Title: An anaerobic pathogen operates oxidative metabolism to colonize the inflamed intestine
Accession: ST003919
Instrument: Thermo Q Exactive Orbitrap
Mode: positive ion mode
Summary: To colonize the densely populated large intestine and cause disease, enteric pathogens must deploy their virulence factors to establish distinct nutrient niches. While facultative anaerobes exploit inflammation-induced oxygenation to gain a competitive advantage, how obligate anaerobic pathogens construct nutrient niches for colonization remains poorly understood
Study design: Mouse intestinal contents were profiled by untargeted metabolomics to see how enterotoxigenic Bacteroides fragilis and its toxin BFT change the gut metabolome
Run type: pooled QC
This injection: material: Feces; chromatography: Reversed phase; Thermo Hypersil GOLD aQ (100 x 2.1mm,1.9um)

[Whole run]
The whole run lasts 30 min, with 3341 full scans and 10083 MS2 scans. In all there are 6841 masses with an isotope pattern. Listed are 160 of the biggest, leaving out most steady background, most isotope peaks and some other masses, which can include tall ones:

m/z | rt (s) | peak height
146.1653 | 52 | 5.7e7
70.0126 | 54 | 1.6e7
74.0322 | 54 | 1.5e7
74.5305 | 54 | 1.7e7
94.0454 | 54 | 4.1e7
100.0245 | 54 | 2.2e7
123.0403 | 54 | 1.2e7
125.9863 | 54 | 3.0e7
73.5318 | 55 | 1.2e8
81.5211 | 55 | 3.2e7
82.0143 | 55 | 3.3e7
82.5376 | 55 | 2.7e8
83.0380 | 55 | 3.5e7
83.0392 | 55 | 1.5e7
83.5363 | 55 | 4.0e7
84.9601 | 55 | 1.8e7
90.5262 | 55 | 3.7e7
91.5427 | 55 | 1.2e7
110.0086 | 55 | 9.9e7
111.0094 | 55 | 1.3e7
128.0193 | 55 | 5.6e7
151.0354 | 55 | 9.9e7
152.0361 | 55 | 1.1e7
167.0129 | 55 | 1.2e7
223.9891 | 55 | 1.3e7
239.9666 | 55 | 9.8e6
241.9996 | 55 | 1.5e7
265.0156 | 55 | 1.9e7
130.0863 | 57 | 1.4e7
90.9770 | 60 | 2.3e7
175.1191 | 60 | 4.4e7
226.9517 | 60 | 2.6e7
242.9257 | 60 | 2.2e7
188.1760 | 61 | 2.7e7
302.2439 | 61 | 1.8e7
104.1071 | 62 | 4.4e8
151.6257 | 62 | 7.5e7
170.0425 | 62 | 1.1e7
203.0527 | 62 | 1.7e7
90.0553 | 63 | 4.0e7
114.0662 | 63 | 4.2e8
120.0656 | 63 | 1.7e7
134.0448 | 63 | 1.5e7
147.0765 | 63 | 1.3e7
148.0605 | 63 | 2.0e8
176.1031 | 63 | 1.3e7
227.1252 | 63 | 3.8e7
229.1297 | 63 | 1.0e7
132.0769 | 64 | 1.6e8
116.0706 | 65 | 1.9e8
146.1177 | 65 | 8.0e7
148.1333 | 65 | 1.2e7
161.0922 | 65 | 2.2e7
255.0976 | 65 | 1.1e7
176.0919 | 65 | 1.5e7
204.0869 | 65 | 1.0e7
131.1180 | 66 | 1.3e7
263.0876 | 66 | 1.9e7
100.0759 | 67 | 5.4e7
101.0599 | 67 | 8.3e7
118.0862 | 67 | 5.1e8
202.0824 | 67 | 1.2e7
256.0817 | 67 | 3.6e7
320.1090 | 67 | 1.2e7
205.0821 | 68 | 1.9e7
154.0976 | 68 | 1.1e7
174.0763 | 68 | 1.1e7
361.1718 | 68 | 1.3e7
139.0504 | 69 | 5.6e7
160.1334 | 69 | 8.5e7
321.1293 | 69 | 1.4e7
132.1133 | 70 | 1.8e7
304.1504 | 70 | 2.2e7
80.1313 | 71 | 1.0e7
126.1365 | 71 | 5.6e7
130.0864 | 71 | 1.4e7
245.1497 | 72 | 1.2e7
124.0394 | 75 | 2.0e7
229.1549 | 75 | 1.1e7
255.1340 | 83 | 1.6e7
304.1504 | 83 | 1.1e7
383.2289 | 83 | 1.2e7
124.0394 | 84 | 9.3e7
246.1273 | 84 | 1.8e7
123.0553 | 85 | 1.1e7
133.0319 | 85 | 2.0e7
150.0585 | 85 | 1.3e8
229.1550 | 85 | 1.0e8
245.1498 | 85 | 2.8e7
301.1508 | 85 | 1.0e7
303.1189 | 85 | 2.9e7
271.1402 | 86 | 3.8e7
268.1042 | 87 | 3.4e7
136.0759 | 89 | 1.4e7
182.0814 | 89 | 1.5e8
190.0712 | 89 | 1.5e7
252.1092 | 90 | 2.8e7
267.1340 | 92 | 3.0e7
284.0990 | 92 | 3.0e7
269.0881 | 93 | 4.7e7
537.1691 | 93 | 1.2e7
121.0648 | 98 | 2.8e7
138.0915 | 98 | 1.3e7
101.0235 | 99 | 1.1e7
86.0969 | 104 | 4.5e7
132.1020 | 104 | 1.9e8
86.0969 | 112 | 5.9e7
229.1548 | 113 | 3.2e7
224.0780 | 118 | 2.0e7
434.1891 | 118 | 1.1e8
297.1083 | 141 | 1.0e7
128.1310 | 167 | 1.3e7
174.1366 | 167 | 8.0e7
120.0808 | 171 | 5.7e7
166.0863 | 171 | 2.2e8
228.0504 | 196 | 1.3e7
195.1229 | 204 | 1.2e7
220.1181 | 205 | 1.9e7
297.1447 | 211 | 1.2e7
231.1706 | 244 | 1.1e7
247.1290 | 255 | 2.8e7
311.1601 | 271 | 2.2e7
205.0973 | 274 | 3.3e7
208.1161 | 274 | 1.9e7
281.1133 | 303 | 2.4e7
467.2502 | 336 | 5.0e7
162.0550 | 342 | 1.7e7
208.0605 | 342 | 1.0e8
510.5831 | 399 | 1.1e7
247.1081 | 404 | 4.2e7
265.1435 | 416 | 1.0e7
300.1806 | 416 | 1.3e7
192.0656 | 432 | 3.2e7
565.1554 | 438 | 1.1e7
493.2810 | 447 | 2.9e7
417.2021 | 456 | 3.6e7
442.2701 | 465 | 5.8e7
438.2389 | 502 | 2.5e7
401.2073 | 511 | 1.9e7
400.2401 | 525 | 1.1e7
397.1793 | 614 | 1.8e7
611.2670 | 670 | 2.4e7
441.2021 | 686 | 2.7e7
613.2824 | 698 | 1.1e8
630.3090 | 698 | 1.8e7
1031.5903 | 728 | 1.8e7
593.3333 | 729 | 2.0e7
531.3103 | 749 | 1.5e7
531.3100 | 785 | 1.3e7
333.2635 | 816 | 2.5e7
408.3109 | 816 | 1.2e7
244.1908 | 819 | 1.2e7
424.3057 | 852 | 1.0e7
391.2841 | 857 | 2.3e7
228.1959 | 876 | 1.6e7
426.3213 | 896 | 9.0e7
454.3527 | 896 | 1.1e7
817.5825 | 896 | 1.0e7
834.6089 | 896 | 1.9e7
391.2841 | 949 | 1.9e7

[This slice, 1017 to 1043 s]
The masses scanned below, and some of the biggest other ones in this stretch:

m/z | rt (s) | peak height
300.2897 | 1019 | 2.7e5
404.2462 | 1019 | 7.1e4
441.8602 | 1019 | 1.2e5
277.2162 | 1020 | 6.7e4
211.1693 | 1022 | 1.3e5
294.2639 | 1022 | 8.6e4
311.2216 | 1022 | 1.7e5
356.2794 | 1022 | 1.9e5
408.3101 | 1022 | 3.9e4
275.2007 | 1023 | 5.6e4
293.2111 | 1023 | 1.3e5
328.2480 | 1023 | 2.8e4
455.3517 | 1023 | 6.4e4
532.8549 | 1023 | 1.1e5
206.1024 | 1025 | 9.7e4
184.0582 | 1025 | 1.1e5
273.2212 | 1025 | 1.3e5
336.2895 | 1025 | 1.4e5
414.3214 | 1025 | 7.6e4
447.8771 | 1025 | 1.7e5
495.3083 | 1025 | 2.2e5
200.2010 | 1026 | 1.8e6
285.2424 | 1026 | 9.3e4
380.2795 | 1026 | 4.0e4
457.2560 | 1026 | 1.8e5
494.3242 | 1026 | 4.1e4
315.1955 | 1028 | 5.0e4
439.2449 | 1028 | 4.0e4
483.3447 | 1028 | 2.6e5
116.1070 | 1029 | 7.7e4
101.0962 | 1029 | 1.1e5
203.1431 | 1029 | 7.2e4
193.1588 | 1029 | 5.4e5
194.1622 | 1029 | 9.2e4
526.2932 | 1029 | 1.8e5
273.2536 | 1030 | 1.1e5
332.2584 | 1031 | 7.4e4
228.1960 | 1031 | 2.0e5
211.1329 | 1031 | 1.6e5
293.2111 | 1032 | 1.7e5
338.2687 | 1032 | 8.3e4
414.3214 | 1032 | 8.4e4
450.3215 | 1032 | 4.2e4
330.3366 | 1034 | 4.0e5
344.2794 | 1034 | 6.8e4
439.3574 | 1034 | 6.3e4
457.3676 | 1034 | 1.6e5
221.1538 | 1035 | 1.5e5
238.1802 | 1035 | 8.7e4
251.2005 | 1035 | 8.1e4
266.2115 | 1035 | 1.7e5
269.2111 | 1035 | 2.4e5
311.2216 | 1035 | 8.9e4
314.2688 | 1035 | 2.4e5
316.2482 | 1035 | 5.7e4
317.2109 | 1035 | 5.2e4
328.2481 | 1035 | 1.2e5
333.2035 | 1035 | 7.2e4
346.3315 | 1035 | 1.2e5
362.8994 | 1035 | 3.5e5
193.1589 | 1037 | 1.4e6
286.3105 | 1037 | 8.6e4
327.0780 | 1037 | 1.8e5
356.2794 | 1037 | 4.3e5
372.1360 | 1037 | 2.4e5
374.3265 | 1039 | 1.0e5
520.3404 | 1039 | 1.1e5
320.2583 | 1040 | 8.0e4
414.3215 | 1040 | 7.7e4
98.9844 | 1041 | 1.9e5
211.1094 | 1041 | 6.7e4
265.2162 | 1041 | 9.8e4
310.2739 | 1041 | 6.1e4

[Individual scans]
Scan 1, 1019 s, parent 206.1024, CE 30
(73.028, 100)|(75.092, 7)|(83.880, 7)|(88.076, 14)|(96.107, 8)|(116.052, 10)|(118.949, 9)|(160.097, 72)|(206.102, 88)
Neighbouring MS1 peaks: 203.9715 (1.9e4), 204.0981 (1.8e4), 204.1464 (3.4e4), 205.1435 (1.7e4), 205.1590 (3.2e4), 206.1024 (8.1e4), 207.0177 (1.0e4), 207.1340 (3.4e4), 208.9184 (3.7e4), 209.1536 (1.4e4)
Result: C8H16NO5+; most likely C8H15NO5 as [M+H]+. No structure assigned. (p = 0.87).
Peak formulas, by exact mass: 73.028 C3H5O2+ (C5H11NO3 lost); 88.076 C4H10NO+ (C4H6O4 lost); 160.097 C7H14NO3+ (CH2O2 lost); 206.102 C8H16NO5+ precursor
Chance of each structure for C8H15NO5 [M+H]+: 12% O=COCCN(CCO)CCOC=O (in silico); 88% none of these

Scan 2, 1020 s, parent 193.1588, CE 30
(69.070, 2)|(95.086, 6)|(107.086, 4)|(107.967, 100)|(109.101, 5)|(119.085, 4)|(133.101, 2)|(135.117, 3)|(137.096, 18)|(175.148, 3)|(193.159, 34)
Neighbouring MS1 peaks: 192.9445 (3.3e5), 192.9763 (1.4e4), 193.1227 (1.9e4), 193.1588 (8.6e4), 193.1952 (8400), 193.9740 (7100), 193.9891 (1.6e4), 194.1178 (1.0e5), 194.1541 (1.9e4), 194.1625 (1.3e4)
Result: C13H21O+; most likely C13H20O as [M+H]+. No structure assigned. Some main peaks are unassigned, so the spectrum may be mixed. The spectrum may be mixed.

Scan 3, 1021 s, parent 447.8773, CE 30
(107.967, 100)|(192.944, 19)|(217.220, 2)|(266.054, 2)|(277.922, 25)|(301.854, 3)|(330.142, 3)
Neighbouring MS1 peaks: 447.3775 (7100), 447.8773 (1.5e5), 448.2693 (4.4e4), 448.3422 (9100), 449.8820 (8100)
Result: Probably not a sample metabolite as such: salt cluster ion, N5O15Na6+. (p = 0.84)

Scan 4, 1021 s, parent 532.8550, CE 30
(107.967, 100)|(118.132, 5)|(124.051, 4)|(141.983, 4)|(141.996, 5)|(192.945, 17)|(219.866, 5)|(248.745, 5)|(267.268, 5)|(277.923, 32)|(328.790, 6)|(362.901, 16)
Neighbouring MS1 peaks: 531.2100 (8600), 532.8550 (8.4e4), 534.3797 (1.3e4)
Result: Reads as inorganic or metal-containing ion. (p = 0.80)

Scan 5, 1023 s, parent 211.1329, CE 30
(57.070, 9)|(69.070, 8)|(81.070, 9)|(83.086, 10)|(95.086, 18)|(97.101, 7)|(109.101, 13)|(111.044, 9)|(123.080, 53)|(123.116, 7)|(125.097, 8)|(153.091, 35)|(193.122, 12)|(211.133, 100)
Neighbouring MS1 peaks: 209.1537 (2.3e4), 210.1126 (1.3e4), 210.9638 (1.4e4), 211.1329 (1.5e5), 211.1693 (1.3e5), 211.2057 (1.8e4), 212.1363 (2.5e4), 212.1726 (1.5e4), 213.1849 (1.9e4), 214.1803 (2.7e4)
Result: The ion is C12H19O3+. (p = 0.99).
Peak formulas, by exact mass: 57.070 C4H9+ (C8H10O3 lost); 69.070 C5H9+ (C7H10O3 lost); 81.070 C6H9+ (C6H10O3 lost); 83.086 C6H11+ (C6H8O3 lost); 95.086 C7H11+ (C5H8O3 lost); 97.101 C7H13+ (C5H6O3 lost); 109.101 C8H13+ (C4H6O3 lost); 111.044 C6H7O2+ (C6H12O lost); 123.080 C8H11O+ (C4H8O2 lost); 123.116 C9H15+ (C3H4O3 lost); 125.097 C8H13O+ (C4H6O2 lost); 153.091 C9H13O2+ (C3H6O lost); 193.122 C12H17O2+ (H2O lost); 211.133 C12H19O3+ precursor

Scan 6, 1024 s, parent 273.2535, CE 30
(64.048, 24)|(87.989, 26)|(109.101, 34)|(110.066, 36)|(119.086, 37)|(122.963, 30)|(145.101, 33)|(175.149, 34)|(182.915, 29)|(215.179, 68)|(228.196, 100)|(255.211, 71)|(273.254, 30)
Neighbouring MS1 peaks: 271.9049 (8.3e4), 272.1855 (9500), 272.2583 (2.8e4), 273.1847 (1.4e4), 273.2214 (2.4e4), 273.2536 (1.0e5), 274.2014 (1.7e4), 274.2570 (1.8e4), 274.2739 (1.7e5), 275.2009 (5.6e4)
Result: Losses from the precursor: C2H7N to 228.196. Fragments with one fitting formula: 109.101 C8H13+.

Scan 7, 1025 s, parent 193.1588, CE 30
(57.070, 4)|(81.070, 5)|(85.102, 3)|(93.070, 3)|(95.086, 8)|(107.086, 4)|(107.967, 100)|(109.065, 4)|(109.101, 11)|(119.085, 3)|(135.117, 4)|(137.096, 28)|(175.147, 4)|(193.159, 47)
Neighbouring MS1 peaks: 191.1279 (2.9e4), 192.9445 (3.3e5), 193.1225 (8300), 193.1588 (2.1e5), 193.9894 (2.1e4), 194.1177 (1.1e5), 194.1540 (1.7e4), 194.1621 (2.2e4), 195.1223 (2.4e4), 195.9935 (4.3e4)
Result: The ion is C13H21O+. Some main peaks are unassigned, so the spectrum may be mixed. The spectrum may be mixed.

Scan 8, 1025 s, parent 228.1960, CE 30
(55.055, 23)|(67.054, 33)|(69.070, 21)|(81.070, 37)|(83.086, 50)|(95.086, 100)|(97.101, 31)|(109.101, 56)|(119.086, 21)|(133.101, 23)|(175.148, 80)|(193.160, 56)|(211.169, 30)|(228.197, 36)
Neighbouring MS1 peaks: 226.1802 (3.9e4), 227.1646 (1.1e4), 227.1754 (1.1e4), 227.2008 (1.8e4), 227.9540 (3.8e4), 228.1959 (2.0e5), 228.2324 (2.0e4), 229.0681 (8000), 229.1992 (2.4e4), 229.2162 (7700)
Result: The ion is C13H26NO2+. (p = 1.00).
Peak formulas, by exact mass: 55.055 C4H7+ (C9H19NO2 lost); 67.054 C5H7+ (C8H19NO2 lost); 69.070 C5H9+ (C8H17NO2 lost); 81.070 C6H9+ (C7H17NO2 lost); 83.086 C6H11+ (C7H15NO2 lost); 95.086 C7H11+ (C6H15NO2 lost); 97.101 C7H13+ (C6H13NO2 lost); 109.101 C8H13+ (C5H13NO2 lost); 119.086 C9H11+; 133.101 C10H13+; 175.148 C13H19+ (2 H2O + NH3 lost); 193.160 C13H21O+ (H2O + NH3 lost); 211.169 C13H23O2+ (NH3 lost); 228.197 C13H26NO2+ precursor

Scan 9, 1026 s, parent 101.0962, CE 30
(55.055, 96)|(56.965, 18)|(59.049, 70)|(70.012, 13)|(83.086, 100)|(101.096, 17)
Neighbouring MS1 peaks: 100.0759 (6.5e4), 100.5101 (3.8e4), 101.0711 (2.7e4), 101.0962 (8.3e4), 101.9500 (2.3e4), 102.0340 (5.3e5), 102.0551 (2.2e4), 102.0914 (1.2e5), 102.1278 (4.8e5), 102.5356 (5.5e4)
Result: C6H13O+; most likely C6H12O as [M+H]+. No structure assigned. (p = 0.72).
Peak formulas, by exact mass: 55.055 C4H7+ (C2H6O lost); 59.049 C3H7O+ (C3H6 lost); 83.086 C6H11+ (H2O lost); 101.096 C6H13O+ precursor

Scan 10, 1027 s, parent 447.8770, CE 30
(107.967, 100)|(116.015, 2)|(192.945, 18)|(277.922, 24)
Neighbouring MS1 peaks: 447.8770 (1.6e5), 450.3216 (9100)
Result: Probably not a sample metabolite as such: salt cluster ion, N5O15Na6+. (p = 0.84)

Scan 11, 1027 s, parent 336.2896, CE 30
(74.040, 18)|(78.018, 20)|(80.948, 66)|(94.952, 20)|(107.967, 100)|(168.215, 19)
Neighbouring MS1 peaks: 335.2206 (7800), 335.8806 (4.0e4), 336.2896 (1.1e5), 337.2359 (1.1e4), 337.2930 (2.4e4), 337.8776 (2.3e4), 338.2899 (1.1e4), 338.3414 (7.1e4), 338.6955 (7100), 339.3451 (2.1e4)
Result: Tentative composition C21H38NO2+. Some main peaks are unassigned, so the spectrum may be mixed.

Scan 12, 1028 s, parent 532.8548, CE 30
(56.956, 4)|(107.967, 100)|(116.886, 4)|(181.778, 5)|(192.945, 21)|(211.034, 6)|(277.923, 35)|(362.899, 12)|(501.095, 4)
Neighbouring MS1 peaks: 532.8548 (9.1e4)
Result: Reads as inorganic or metal-containing ion. (p = 0.80)

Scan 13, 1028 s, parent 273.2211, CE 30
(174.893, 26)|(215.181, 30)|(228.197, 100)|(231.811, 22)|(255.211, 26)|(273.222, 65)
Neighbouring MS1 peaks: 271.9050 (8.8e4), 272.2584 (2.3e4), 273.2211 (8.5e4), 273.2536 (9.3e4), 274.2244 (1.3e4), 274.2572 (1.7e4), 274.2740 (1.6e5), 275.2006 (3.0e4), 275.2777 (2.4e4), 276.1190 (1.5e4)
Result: Tentative composition C19H29O+. The spectrum may be mixed.

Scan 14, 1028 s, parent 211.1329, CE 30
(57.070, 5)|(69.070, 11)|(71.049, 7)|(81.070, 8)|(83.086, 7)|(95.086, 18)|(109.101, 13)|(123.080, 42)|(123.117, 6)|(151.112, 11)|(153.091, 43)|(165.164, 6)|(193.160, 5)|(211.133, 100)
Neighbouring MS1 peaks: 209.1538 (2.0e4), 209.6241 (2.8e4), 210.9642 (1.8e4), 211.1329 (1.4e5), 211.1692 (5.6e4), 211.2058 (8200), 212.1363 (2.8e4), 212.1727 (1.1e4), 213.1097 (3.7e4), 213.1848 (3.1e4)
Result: The ion is C12H19O3+. (p = 1.00).
Peak formulas, by exact mass: 57.070 C4H9+ (C8H10O3 lost); 69.070 C5H9+ (C7H10O3 lost); 71.049 C4H7O+ (C8H12O2 lost); 81.070 C6H9+ (C6H10O3 lost); 83.086 C6H11+ (C6H8O3 lost); 95.086 C7H11+ (C5H8O3 lost); 109.101 C8H13+ (C4H6O3 lost); 123.080 C8H11O+ (C4H8O2 lost); 123.117 C9H15+ (C3H4O3 lost); 151.112 C10H15O+ (C2H4O2 lost); 153.091 C9H13O2+ (C3H6O lost); 211.133 C12H19O3+ precursor

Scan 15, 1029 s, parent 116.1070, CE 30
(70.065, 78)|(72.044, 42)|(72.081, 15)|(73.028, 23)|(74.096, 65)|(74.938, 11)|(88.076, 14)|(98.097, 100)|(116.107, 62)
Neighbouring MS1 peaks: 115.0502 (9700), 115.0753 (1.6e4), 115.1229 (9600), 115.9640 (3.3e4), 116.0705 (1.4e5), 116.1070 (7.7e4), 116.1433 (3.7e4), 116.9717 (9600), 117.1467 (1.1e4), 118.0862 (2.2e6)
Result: The ion is C6H14NO+. (p = 1.00).
Peak formulas, by exact mass: 70.065 C4H8N+ (C2H6O lost); 72.044 C3H6NO+ (C3H8 lost); 72.081 C4H10N+ (C2H4O lost); 74.096 C4H12N+ (C2H2O lost); 88.076 C4H10NO+ (C2H4 lost); 98.097 C6H12N+ (H2O lost); 116.107 C6H14NO+ precursor

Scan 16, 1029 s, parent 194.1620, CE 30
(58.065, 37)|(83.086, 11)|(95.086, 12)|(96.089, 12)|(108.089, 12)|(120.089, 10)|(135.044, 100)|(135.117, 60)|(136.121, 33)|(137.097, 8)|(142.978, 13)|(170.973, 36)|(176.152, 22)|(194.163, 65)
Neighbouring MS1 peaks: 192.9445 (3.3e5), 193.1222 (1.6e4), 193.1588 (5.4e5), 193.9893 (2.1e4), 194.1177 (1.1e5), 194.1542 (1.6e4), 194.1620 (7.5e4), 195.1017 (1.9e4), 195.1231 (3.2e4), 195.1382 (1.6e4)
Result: The ion is C13H21O+. The selected precursor is its M+1 isotope peak. The spectrum may be mixed.

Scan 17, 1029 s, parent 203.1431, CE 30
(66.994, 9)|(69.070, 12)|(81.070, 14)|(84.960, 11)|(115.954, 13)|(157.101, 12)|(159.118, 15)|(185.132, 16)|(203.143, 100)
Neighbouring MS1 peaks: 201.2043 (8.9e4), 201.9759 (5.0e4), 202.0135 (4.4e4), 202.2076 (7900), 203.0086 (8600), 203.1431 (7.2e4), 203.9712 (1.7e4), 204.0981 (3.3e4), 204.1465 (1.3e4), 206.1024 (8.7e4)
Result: The ion is C14H19O+. (p = 0.95).
Peak formulas, by exact mass: 69.070 C5H9+ (C9H10O lost); 81.070 C6H9+ (C8H10O lost); 157.101 C12H13+ (C2H6O lost); 159.118 C12H15+ (C2H4O lost); 185.132 C14H17+ (H2O lost); 203.143 C14H19O+ precursor
Chance of each structure for C14H18O [M+H]+: 25% C=C1C(O)C23CC=CC2CC1(C)C=C3C; 8% CC1(C)C2C=CC3C24CCC2OCC1C234; 67% none of these

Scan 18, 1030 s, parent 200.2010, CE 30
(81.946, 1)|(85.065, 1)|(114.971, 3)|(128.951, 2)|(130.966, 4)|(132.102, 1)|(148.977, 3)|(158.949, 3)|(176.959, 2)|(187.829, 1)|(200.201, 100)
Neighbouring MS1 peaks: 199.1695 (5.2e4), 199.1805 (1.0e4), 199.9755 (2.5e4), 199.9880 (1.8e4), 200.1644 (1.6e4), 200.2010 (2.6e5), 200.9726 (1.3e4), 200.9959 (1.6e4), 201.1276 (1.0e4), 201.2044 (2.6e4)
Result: The ion is C12H26NO+.

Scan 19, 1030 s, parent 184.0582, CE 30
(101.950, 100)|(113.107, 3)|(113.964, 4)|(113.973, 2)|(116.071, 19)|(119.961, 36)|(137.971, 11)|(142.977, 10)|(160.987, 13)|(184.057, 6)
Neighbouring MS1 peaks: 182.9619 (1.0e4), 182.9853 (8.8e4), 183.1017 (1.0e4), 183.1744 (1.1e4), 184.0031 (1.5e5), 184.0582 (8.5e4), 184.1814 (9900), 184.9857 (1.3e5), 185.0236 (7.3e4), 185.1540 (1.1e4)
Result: Reads as inorganic or metal-containing ion. (p = 0.80) The spectrum may be mixed.

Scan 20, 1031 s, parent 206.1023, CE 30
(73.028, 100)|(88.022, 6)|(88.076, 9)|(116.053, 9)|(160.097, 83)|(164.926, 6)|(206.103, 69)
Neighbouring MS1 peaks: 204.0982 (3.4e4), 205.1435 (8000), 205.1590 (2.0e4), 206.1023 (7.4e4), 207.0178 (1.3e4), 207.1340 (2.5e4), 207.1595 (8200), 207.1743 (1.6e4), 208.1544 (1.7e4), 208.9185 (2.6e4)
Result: C8H16NO5+; most likely C8H15NO5 as [M+H]+. No structure assigned. (p = 0.88).
Peak formulas, by exact mass: 73.028 C3H5O2+ (C5H11NO3 lost); 88.076 C4H10NO+ (C4H6O4 lost); 160.097 C7H14NO3+ (CH2O2 lost); 206.103 C8H16NO5+ precursor
Chance of each structure for C8H15NO5 [M+H]+: 12% O=COCCN(CCO)CCOC=O (in silico); 88% none of these

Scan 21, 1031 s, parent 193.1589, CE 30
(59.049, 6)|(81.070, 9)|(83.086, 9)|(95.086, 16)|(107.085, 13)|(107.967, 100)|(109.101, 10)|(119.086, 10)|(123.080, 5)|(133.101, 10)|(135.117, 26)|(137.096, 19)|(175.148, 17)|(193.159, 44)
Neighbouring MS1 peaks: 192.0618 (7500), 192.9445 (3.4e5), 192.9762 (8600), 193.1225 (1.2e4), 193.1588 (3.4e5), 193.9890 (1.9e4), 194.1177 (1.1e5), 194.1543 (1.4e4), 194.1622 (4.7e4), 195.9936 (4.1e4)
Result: The ion is C13H21O+. (p = 1.00) The spectrum may be mixed.
Peak formulas, by exact mass: 59.049 C3H7O+ (C10H14 lost); 81.070 C6H9+ (C7H12O lost); 83.086 C6H11+ (C7H10O lost); 95.086 C7H11+ (C6H10O lost); 107.085 C8H11+ (C5H10O lost); 109.101 C8H13+ (C5H8O lost); 119.086 C9H11+ (C4H10O lost); 123.080 C8H11O+ (C5H10 lost); 133.101 C10H13+ (C3H8O lost); 135.117 C10H15+ (C3H6O lost); 137.096 C9H13O+ (C4H8 lost); 175.148 C13H19+ (H2O lost); 193.159 C13H21O+ precursor

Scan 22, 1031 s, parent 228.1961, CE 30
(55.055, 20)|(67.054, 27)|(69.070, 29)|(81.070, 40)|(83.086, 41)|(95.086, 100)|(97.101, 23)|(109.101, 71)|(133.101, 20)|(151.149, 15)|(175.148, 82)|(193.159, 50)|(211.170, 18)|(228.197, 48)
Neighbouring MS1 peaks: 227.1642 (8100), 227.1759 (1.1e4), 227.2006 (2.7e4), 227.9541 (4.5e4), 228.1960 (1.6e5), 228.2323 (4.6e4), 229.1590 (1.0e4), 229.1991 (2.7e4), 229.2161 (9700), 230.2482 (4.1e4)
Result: The ion is C13H26NO2+. (p = 1.00). Class: Fatty Acyls.
Peak formulas, by exact mass: 55.055 C4H7+ (C9H19NO2 lost); 67.054 C5H7+ (C8H19NO2 lost); 69.070 C5H9+ (C8H17NO2 lost); 81.070 C6H9+ (C7H17NO2 lost); 83.086 C6H11+ (C7H15NO2 lost); 95.086 C7H11+ (C6H15NO2 lost); 97.101 C7H13+ (C6H13NO2 lost); 109.101 C8H13+ (C5H13NO2 lost); 133.101 C10H13+; 151.149 C11H19+ (C2H7NO2 lost); 175.148 C13H19+ (2 H2O + NH3 lost); 193.159 C13H21O+ (H2O + NH3 lost); 211.170 C13H23O2+ (NH3 lost); 228.197 C13H26NO2+ precursor

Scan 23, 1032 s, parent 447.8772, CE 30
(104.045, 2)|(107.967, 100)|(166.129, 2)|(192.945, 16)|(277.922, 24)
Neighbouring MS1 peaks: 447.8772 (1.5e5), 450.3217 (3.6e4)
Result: Probably not a sample metabolite as such: salt cluster ion, N5O15Na6+. (p = 0.84)

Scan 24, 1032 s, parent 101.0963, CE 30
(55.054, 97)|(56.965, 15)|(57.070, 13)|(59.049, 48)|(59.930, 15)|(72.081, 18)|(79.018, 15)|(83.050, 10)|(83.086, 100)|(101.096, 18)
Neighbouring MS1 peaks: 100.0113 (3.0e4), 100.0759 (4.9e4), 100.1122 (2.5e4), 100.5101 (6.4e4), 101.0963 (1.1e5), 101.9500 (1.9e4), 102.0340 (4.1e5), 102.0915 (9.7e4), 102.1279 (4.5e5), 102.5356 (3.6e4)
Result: C6H13O+; most likely C6H12O as [M+H]+. No structure assigned. (p = 0.89) The spectrum may be mixed.
Peak formulas, by exact mass: 55.054 C4H7+ (C2H6O lost); 57.070 C4H9+ (C2H4O lost); 59.049 C3H7O+ (C3H6 lost); 83.086 C6H11+ (H2O lost); 101.096 C6H13O+ precursor
Chance of each structure for C6H12O [M+H]+: 34% Methyl isobutyl ketone, CC(=O)CC(C)C; 3% 3-Hexen-1-ol, CCC=CCCO; 3% Ethyl isopropyl ketone, CCC(=O)C(C)C; 60% none of these

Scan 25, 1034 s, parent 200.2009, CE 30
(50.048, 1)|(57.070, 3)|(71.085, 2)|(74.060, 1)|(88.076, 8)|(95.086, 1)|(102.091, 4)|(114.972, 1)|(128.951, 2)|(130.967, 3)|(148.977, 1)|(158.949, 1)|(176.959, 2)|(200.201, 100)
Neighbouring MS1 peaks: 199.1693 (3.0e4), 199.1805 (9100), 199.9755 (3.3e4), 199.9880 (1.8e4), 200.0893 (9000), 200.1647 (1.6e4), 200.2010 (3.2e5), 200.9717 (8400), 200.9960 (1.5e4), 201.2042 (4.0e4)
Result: The ion is C12H26NO+. (p = 0.99).
Peak formulas, by exact mass: 57.070 C4H9+ (C8H17NO lost); 71.085 C5H11+ (C7H15NO lost); 74.060 C3H8NO+ (C9H18 lost); 88.076 C4H10NO+ (C8H16 lost); 95.086 C7H11+; 102.091 C5H12NO+ (C7H14 lost); 200.201 C12H26NO+ precursor
Chance of each structure for C12H25NO [M+H]+: 37% Dodecanamide, CCCCCCCCCCCC(N)=O; 3% 4-octylmorpholine, CCCCCCCCN1CCOCC1; 60% none of these

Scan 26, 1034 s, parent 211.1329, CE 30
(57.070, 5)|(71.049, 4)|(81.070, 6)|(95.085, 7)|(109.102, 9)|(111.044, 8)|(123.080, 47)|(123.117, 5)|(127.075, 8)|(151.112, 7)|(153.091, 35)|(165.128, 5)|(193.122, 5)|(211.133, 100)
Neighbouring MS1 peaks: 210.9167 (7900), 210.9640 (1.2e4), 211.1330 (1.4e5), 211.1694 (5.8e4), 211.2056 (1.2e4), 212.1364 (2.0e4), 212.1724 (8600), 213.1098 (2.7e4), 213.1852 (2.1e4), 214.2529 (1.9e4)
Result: The ion is C12H19O3+. (p = 1.00).
Peak formulas, by exact mass: 57.070 C4H9+ (C8H10O3 lost); 71.049 C4H7O+ (C8H12O2 lost); 81.070 C6H9+ (C6H10O3 lost); 95.085 C7H11+ (C5H8O3 lost); 109.102 C8H13+ (C4H6O3 lost); 111.044 C6H7O2+ (C6H12O lost); 123.080 C8H11O+ (C4H8O2 lost); 123.117 C9H15+ (C3H4O3 lost); 127.075 C7H11O2+ (C5H8O lost); 151.112 C10H15O+ (C2H4O2 lost); 153.091 C9H13O2+ (C3H6O lost); 165.128 C11H17O+ (CH2O2 lost); 193.122 C12H17O2+ (H2O lost); 211.133 C12H19O3+ precursor

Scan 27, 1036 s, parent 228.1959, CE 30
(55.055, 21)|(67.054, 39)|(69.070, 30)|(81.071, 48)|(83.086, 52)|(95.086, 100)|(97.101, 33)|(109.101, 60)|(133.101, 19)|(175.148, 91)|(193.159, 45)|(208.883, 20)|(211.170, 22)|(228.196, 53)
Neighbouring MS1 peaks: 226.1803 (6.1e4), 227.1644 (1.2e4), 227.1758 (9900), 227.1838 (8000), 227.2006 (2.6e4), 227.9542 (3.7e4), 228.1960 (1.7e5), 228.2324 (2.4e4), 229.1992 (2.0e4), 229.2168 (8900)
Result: The ion is C13H26NO2+. (p = 1.00).
Peak formulas, by exact mass: 55.055 C4H7+ (C9H19NO2 lost); 67.054 C5H7+ (C8H19NO2 lost); 69.070 C5H9+ (C8H17NO2 lost); 81.071 C6H9+ (C7H17NO2 lost); 83.086 C6H11+ (C7H15NO2 lost); 95.086 C7H11+ (C6H15NO2 lost); 97.101 C7H13+ (C6H13NO2 lost); 109.101 C8H13+ (C5H13NO2 lost); 133.101 C10H13+; 175.148 C13H19+ (2 H2O + NH3 lost); 193.159 C13H21O+ (H2O + NH3 lost); 211.170 C13H23O2+ (NH3 lost); 228.196 C13H26NO2+ precursor

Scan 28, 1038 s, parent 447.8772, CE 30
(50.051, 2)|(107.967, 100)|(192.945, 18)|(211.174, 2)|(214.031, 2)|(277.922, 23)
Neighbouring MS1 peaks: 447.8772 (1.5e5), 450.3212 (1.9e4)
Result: Probably not a sample metabolite as such: salt cluster ion, N5O15Na6+. (p = 0.84)

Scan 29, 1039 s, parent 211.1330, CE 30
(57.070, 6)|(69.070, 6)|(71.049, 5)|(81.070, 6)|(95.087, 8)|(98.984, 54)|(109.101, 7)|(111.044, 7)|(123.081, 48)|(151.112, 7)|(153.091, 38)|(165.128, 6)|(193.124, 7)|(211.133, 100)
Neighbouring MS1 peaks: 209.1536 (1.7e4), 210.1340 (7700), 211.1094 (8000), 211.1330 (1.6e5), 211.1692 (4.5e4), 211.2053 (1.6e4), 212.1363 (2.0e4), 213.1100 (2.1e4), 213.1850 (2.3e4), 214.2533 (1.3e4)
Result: The ion is C12H19O3+. (p = 0.99).
Peak formulas, by exact mass: 57.070 C4H9+ (C8H10O3 lost); 69.070 C5H9+ (C7H10O3 lost); 71.049 C4H7O+ (C8H12O2 lost); 81.070 C6H9+ (C6H10O3 lost); 95.087 C7H11+ (C5H8O3 lost); 109.101 C8H13+ (C4H6O3 lost); 111.044 C6H7O2+ (C6H12O lost); 123.081 C8H11O+ (C4H8O2 lost); 151.112 C10H15O+ (C2H4O2 lost); 153.091 C9H13O2+ (C3H6O lost); 165.128 C11H17O+ (CH2O2 lost); 193.124 C12H17O2+ (H2O lost); 211.133 C12H19O3+ precursor

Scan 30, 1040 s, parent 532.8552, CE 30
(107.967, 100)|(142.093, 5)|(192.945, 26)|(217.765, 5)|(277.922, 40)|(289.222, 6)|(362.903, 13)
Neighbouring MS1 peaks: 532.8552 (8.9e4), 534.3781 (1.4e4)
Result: Reads as inorganic or metal-containing ion. (p = 0.80)

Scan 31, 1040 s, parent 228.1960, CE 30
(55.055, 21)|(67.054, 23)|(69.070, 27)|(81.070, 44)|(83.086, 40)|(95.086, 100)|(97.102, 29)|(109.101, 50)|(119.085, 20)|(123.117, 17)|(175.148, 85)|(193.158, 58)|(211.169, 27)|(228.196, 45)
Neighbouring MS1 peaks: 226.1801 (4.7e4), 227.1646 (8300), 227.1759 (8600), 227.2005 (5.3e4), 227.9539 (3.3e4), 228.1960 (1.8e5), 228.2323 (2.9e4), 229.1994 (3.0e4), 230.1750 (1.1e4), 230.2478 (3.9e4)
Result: The ion is C13H26NO2+. (p = 1.00).
Peak formulas, by exact mass: 55.055 C4H7+ (C9H19NO2 lost); 67.054 C5H7+ (C8H19NO2 lost); 69.070 C5H9+ (C8H17NO2 lost); 81.070 C6H9+ (C7H17NO2 lost); 83.086 C6H11+ (C7H15NO2 lost); 95.086 C7H11+ (C6H15NO2 lost); 97.102 C7H13+ (C6H13NO2 lost); 109.101 C8H13+ (C5H13NO2 lost); 119.085 C9H11+; 123.117 C9H15+ (C4H11NO2 lost); 175.148 C13H19+ (2 H2O + NH3 lost); 193.158 C13H21O+ (H2O + NH3 lost); 211.169 C13H23O2+ (NH3 lost); 228.196 C13H26NO2+ precursor

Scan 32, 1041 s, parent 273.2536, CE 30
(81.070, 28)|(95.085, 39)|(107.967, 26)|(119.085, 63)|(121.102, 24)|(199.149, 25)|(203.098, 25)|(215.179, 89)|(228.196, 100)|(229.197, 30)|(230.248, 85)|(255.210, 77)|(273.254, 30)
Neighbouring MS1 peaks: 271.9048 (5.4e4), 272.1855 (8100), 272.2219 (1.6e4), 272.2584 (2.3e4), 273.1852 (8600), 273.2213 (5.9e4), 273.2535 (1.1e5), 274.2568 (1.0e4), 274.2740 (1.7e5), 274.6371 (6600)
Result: Losses from the precursor: HNCO to 230.248, C2H7N to 228.196. Fragments with one fitting formula: 95.085 C7H11+.

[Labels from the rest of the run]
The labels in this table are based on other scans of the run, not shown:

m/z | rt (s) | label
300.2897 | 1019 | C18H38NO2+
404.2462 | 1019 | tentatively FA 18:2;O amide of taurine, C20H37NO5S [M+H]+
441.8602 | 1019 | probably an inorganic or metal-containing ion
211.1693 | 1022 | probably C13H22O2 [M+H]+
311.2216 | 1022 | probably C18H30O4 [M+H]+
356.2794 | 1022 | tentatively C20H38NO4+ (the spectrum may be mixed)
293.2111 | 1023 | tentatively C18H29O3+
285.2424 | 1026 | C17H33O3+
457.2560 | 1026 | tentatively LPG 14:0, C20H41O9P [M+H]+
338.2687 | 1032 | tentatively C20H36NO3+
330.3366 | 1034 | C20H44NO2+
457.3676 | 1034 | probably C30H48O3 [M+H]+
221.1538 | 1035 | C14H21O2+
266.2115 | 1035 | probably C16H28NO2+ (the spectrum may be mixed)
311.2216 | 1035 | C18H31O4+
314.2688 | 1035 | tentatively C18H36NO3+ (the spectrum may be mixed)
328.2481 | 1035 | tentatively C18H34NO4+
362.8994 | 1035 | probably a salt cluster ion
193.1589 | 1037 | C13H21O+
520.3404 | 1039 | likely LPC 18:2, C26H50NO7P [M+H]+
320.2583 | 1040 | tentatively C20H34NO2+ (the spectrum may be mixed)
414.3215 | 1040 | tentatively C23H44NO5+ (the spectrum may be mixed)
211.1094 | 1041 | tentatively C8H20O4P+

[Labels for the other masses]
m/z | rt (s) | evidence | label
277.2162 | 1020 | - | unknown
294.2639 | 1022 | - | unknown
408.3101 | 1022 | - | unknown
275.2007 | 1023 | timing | probably [M+H-2H2O]+ of the molecule that gives 311.2216 (C18H30O4)
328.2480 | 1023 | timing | probably [M+NH4]+ of the molecule that gives 311.2216 (C18H30O4)
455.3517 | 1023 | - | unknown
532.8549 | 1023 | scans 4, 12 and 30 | probably an inorganic or metal-containing ion
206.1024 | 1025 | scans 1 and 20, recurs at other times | probably C8H15NO5 [M+H]+ (perhaps background, or a peak's tail)
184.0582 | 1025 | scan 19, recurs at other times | probably an inorganic or metal-containing ion (perhaps background, or a peak's tail)
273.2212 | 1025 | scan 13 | tentatively C19H29O+ (the spectrum may be mixed)
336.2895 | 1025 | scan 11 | tentatively C21H38NO2+ (the spectrum may be mixed)
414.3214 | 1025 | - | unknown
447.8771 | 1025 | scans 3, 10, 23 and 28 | probably a salt cluster ion
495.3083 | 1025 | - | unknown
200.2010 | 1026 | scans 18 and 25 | probably C12H26NO+
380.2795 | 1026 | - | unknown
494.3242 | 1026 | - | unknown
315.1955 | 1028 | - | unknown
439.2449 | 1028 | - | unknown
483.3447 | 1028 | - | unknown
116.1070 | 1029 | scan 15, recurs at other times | C6H14NO+ (perhaps background, or a peak's tail)
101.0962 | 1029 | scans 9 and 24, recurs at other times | probably C6H12O [M+H]+ (perhaps background, or a peak's tail)
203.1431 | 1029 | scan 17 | C14H19O+
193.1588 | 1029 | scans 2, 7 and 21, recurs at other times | probably C13H20O [M+H]+ (the spectrum may be mixed) (perhaps background, or a peak's tail)
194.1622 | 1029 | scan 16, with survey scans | probably an isotope peak of 193.1588
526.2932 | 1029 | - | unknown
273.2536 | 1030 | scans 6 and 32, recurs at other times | unknown (perhaps background, or a peak's tail)
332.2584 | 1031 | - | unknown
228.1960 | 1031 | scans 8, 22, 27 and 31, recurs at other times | C13H26NO2+ (perhaps background, or a peak's tail)
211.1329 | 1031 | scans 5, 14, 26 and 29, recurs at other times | C12H19O3+ (perhaps background, or a peak's tail)
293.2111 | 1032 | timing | probably [M+H-H2O]+ of the molecule that gives 311.2216 (C18H30O4)
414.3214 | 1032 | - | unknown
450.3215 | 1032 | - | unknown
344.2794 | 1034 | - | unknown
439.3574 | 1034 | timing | probably [M+H-H2O]+ of the molecule that gives 457.3676 (C30H48O3)
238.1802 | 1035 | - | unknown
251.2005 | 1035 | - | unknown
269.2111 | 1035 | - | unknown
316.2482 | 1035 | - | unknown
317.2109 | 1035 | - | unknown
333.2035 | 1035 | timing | probably [M+Na]+ of the molecule that gives 311.2216 (C18H30O4)
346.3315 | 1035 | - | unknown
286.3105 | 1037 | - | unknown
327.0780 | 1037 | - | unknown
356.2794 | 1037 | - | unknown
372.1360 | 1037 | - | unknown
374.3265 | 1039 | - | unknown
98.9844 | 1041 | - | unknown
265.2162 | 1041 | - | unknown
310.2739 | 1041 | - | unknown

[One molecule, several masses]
- At 1022 s, 3 masses probably come from one molecule, C18H30O4: 311.2216 [M+H]+, 328.2480 [M+NH4]+ and 275.2007 [M+H-2H2O]+.
- At 1034 s, 2 masses probably come from one molecule, C30H48O3: 457.3676 [M+H]+ and 439.3574 [M+H-H2O]+.
- At 1035 s, 3 masses probably come from one molecule, C18H30O4: 311.2216 [M+H]+, 333.2035 [M+Na]+ and 293.2111 [M+H-H2O]+.